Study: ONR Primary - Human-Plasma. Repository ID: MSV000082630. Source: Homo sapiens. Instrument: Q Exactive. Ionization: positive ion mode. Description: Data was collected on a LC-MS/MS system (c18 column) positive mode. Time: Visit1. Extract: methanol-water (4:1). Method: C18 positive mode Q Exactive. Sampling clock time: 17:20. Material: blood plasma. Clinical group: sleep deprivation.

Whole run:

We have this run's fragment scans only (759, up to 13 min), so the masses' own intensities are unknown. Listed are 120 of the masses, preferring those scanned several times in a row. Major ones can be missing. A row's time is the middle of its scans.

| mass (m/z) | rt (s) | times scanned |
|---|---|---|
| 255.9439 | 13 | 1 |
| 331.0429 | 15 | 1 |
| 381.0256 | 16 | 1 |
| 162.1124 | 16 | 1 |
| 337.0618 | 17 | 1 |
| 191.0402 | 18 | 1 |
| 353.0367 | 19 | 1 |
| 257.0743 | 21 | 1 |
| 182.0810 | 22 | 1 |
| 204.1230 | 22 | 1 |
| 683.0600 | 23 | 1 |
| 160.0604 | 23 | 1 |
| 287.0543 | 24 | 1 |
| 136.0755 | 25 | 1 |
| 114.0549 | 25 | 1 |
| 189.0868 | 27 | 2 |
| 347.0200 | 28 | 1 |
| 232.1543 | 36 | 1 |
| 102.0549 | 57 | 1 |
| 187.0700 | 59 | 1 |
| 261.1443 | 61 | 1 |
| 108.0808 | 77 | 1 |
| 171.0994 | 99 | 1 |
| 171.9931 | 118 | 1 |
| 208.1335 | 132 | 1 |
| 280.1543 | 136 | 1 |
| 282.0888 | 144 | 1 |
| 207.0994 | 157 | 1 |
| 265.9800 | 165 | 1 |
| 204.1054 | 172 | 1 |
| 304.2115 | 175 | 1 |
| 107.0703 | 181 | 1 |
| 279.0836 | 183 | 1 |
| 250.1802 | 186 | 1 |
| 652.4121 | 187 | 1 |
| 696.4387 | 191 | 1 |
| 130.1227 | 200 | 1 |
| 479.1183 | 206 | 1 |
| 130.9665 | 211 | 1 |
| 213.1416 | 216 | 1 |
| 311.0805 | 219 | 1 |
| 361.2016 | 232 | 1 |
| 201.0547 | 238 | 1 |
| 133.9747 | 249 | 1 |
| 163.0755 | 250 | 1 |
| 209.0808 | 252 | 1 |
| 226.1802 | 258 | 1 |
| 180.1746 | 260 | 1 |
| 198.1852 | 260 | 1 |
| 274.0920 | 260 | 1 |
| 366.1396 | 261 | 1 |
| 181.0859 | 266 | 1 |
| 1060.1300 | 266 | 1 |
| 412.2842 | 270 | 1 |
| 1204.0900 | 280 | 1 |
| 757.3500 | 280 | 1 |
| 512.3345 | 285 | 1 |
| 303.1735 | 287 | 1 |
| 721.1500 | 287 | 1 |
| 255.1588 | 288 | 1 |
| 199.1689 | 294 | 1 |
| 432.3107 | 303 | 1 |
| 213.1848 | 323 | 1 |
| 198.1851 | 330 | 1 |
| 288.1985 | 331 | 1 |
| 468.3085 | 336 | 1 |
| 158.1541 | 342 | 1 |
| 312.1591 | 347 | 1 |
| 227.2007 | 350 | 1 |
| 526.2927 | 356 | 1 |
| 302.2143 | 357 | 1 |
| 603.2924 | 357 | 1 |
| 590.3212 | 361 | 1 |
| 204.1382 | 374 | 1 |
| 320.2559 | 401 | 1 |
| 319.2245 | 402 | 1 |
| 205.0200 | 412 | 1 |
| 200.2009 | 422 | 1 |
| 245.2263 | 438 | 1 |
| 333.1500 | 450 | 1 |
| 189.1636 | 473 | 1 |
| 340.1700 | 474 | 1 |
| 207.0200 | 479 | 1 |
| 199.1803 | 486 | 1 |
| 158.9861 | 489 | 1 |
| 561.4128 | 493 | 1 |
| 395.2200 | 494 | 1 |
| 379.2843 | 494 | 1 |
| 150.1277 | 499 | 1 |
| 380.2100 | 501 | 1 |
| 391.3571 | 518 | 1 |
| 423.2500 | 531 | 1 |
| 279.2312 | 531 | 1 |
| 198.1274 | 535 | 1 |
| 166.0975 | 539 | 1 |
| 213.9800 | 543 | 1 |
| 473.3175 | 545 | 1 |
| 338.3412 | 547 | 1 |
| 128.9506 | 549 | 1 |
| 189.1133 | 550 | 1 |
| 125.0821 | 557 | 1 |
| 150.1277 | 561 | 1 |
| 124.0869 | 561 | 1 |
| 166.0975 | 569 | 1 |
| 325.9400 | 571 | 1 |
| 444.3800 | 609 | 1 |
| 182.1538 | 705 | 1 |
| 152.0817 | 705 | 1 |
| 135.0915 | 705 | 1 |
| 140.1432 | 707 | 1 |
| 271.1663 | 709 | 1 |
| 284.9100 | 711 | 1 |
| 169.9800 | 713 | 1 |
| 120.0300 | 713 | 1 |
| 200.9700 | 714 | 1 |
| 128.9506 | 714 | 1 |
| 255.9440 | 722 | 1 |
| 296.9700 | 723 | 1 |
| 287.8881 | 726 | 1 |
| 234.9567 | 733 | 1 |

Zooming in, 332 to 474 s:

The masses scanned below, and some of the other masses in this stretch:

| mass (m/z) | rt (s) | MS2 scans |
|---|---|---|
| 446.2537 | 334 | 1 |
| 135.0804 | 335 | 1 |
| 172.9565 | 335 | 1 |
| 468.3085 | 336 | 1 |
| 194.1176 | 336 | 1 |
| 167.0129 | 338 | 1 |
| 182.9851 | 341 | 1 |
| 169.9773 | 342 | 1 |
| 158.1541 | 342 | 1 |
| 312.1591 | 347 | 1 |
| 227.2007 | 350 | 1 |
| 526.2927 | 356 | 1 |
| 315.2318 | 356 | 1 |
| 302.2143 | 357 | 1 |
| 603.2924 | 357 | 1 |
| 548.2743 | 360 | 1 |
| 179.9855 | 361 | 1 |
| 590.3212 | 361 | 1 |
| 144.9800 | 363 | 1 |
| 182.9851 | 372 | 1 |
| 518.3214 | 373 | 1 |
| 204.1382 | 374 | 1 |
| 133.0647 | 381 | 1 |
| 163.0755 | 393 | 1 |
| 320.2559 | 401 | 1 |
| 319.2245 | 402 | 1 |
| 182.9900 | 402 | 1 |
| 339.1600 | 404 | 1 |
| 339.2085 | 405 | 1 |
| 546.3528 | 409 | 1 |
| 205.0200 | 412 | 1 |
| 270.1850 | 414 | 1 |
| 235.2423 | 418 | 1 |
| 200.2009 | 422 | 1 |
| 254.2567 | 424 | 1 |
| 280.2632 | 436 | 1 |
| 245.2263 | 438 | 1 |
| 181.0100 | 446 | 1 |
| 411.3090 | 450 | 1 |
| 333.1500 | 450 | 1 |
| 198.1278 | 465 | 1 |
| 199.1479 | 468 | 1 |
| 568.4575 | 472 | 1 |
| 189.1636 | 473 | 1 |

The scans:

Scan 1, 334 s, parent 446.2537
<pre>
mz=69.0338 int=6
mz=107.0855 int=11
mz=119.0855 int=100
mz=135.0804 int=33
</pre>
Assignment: Likely formula C25H32O6 ([M+NH4]+, ion C25H36NO6+).
Fragment ions:
135.0804 C9H11O+
119.0855 C9H11+
107.0855 C8H11+
69.0338 C4H5O+
Possible structures for C25H32O6 [M+NH4]+ (probability):
0.13 Cc1ccc(C2OC(C(O)CO)C3OC(c4ccc(C)c(C)c4)OC(C)C3O2)cc1C
0.09 Cc1ccc(C2OC3COC(c4ccc(C(C)C)cc4)OC3C(C(O)CO)O2)cc1C
0.05 Cc1ccc(C2OCC3OC(c4ccc(C(C)C)cc4)OC(C(O)CO)C3O2)cc1C
0.73 not listed

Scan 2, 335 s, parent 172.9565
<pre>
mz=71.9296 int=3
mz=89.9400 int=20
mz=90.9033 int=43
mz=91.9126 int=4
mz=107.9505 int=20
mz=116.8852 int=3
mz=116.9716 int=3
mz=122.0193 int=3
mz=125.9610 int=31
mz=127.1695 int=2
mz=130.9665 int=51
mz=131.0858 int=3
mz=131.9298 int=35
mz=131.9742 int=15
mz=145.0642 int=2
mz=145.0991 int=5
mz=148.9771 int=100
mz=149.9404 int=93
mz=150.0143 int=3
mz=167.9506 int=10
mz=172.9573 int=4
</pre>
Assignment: Reads as inorganic or metal-containing ion.

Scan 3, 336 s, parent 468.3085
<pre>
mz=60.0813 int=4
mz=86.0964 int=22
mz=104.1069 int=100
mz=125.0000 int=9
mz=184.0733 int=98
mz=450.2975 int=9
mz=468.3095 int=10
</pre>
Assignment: Lipid: LPC 14:0 (C22H46NO7P, [M+H]+).
Fragment ions:
468.3095 precursor
450.2975 C22H45NO6P+
184.0733 C5H15NO4P+
125.0000 C2H6O4P+
104.1069 C5H14NO+
86.0964 C5H12N+
60.0813 C3H10N+

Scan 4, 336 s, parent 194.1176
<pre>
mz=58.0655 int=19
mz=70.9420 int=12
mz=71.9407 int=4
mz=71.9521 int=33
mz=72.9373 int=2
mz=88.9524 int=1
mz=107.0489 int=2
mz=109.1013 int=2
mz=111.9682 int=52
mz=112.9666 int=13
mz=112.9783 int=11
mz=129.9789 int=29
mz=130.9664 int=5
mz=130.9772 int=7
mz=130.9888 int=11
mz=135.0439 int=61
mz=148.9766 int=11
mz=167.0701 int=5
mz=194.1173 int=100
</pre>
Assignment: [M]+ of C11H16NO2; best candidate, uncertain: (4-carboxyphenyl)methyl-trimethylazanium, C[N+](C)(C)Cc1ccc(C(=O)O)cc1.

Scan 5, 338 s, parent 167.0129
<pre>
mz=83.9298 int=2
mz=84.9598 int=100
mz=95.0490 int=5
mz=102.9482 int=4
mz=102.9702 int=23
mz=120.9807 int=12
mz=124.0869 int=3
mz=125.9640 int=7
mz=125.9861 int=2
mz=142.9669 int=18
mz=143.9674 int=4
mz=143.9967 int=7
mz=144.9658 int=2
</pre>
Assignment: Reads as inorganic or metal-containing ion.

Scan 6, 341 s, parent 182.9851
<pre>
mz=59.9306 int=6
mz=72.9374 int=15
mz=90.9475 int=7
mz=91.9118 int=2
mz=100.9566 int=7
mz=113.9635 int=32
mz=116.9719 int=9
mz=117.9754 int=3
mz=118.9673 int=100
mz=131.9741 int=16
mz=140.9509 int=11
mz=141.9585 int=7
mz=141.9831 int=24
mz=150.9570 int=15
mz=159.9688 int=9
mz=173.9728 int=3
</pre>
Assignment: Reads as inorganic or metal-containing ion.

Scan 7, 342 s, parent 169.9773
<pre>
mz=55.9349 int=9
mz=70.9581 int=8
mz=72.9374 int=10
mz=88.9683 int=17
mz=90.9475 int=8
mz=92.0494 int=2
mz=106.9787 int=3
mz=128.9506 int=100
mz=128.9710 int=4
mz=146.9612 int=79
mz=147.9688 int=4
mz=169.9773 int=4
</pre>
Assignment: Reads as inorganic or metal-containing ion.

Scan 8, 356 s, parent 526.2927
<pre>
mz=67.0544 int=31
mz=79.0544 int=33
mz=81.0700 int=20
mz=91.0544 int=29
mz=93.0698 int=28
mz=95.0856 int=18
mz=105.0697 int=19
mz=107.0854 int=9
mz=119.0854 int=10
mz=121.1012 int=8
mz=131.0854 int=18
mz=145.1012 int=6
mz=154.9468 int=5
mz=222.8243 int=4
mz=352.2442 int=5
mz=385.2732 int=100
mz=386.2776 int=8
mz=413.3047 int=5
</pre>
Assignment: lysophosphatidylethanolamine; LPE 22:6; C27H44NO7P; [M+H]+.
Fragment ions:
385.2732 C25H37O3+
145.1012 C11H13+
131.0854 C10H11+
121.1012 C9H13+
119.0854 C9H11+
107.0854 C8H11+
105.0697 C8H9+
95.0856 C7H11+
93.0698 C7H9+
91.0544 C7H7+
81.0700 C6H9+
79.0544 C6H7+
67.0544 C5H7+

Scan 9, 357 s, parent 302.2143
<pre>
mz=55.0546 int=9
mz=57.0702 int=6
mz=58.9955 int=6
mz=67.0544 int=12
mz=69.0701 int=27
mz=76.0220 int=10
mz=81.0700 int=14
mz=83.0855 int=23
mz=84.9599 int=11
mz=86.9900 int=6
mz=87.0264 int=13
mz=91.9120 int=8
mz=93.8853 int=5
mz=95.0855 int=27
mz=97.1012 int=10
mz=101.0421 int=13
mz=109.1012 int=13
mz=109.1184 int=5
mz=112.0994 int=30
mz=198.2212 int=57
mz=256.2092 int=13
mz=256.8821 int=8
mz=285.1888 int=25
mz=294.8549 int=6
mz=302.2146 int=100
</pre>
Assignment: Likely formula C16H31NO2S ([M+H]+, ion C16H32NO2S+).
Fragment ions:
302.2146 precursor
285.1888 C16H29O2S+
256.2092 C15H30NS+
198.2212 C13H28N+
109.1012 C8H13+
101.0421 C5H9S+
97.1012 C7H13+
95.0855 C7H11+
87.0264 C4H7S+
86.9900 C3H3OS+
83.0855 C6H11+
81.0700 C6H9+
76.0220 C2H6NS+
69.0701 C5H9+
67.0544 C5H7+
58.9955 C2H3S+
57.0702 C4H9+
55.0546 C4H7+
Possible structures for C16H31NO2S [M+H]+ (probability):
0.44 2-dodecyl-1,3-thiazolidine-4-carboxylic acid, CCCCCCCCCCCCC1NC(C(=O)O)CS1
0.04 CCCCCCCCCCC(C)C1NC(C(=O)O)CS1 (in silico)
0.52 not listed

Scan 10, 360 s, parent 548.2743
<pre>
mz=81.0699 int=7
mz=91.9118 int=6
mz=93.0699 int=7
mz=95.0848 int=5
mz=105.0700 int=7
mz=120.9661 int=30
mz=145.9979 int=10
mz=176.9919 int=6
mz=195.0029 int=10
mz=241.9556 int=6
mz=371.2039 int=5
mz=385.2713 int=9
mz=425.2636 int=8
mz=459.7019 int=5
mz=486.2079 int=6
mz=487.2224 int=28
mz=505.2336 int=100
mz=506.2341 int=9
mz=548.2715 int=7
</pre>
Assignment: Comes out with scan 8, and the two masses fit one molecule, C27H44NO7P, as [M+H]+ there and [M+Na]+ here. Probably LPE 22:6, C27H44NO7P, as [M+Na]+.
Fragment ions:
548.2715 precursor
505.2336 C25H39NaO7P+
487.2224 C25H37NaO6P+
195.0029 C3H9NaO6P+
176.9919 C3H7NaO5P+
145.9979 C2H6NNaO3P+
105.0700 C8H9+
95.0848 C7H11+
93.0699 C7H9+
81.0699 C6H9+

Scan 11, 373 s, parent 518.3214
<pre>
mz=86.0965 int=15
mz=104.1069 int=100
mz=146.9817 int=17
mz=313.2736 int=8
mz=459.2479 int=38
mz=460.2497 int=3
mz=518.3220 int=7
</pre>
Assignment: Lipid LPC 16:0 (C24H50NO7P, [M+Na]+), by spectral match. (lysophosphatidylcholine).
Fragment ions:
518.3220 precursor
459.2479 C21H41NaO7P+
313.2736 C19H37O3+
146.9817 C2H5NaO4P+
104.1069 C5H14NO+
86.0965 C5H12N+

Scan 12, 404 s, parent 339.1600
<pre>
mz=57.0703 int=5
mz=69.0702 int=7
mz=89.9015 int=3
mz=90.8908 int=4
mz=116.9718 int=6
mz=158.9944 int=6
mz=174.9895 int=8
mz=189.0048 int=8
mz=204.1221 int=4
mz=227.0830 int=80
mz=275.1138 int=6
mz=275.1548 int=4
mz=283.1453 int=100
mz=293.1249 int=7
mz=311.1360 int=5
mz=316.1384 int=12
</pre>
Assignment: Small ions: 69.0702 C5H9+, 57.0703 C4H9+.

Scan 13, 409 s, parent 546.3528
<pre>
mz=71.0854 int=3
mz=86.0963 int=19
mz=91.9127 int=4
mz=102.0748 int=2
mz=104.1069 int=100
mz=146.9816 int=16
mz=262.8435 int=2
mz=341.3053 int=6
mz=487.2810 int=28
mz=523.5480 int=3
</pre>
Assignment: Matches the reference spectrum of LPC 18:0: C26H54NO7P, ion [M+Na]+. The spectrum gives chain length, not branching or attachment site. Belongs to lysophosphatidylcholine.
Fragment ions:
487.2810 C23H45NaO7P+
341.3053 C21H41O3+
146.9816 C2H5NaO4P+
104.1069 C5H14NO+
86.0963 C5H12N+

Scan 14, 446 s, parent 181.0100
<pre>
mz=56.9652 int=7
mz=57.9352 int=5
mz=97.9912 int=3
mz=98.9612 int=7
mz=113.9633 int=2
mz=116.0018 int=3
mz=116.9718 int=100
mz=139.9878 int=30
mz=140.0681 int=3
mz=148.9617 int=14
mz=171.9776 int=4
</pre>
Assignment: Reads as inorganic or metal-containing ion.

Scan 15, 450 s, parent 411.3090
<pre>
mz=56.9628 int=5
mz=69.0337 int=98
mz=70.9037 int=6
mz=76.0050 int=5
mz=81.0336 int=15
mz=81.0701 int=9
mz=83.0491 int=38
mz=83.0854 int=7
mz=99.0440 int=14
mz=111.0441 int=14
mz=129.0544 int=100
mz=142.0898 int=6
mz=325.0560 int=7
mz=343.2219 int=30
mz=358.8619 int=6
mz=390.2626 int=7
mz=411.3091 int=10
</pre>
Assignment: The ion is C24H43O5+.
Fragment ions:
411.3091 precursor
129.0544 C6H9O3+
111.0441 C6H7O2+
99.0440 C5H7O2+
83.0854 C6H11+
83.0491 C5H7O+
81.0701 C6H9+
81.0336 C5H5O+
69.0337 C4H5O+

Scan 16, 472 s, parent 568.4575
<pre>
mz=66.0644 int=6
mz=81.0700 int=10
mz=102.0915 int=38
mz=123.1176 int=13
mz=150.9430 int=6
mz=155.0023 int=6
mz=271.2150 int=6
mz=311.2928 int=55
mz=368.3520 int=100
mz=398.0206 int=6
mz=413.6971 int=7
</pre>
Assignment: Likely formula C33H61NO6 ([M+H]+, ion C33H62NO6+).
Fragment ions:
368.3520 C23H46NO2+
123.1176 C9H15+
102.0915 C5H12NO+
81.0700 C6H9+
Possible structures for C33H61NO6 [M+H]+ (probability):
0.22 CCCCCCCCCCCCCCCCCC(=O)OCCN1C(C)(C)CC(OC(=O)CCC(=O)O)CC1(C)C (in silico)
0.78 not listed

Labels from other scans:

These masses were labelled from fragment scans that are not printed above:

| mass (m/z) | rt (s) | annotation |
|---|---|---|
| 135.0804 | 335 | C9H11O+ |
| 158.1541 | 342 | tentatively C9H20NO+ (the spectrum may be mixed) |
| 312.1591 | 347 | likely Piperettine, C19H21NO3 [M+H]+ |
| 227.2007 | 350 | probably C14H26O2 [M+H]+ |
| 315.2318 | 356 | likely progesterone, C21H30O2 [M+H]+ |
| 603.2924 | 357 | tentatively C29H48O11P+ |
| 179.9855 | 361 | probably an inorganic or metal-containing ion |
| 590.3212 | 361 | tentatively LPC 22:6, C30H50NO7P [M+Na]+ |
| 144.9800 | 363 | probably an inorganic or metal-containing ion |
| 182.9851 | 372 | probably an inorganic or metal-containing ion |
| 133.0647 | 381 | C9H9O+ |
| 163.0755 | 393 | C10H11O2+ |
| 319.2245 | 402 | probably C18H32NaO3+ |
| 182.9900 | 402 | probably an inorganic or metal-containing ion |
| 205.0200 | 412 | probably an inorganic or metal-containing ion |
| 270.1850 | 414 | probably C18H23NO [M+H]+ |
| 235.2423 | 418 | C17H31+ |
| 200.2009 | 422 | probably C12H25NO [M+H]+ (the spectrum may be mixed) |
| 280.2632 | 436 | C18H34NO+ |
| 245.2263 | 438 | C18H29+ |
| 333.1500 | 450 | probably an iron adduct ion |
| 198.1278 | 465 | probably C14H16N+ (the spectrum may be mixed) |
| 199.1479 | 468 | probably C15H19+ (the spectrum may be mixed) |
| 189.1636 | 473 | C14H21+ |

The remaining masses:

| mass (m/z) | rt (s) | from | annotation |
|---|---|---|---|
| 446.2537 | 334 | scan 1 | probably C25H32O6 [M+NH4]+ |
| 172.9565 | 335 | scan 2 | probably an inorganic or metal-containing ion |
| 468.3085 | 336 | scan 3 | LPC 14:0, C22H46NO7P [M+H]+ |
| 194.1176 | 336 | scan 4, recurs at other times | tentatively (4-carboxyphenyl)methyl-trimethylazanium, C11H16NO2 [M]+, usually a lab contaminant (perhaps background, or a peak's tail) |
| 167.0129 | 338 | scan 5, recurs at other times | probably an inorganic or metal-containing ion (perhaps background, or a peak's tail) |
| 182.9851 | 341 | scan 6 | probably an inorganic or metal-containing ion |
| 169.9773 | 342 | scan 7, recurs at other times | probably an inorganic or metal-containing ion (perhaps background, or a peak's tail) |
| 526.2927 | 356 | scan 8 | LPE 22:6, C27H44NO7P [M+H]+ |
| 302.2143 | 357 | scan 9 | probably C16H31NO2S [M+H]+ |
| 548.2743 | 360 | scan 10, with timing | probably [M+Na]+ of the molecule that gives 526.2927 (LPE 22:6) |
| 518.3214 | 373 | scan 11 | putatively LPC 16:0, C24H50NO7P [M+Na]+ |
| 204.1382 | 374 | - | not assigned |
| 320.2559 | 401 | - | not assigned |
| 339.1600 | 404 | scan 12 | not assigned |
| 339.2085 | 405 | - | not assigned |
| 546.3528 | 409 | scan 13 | putatively LPC 18:0, C26H54NO7P [M+Na]+ |
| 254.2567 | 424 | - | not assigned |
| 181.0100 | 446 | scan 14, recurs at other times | probably an inorganic or metal-containing ion (perhaps background, or a peak's tail) |
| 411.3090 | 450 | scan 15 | C24H43O5+ |
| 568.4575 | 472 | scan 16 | probably C33H61NO6 [M+H]+ |

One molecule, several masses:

- At 356 s, 2 masses probably come from one molecule, LPE 22:6 (C27H44NO7P): 526.2927 [M+H]+ and 548.2743 [M+Na]+.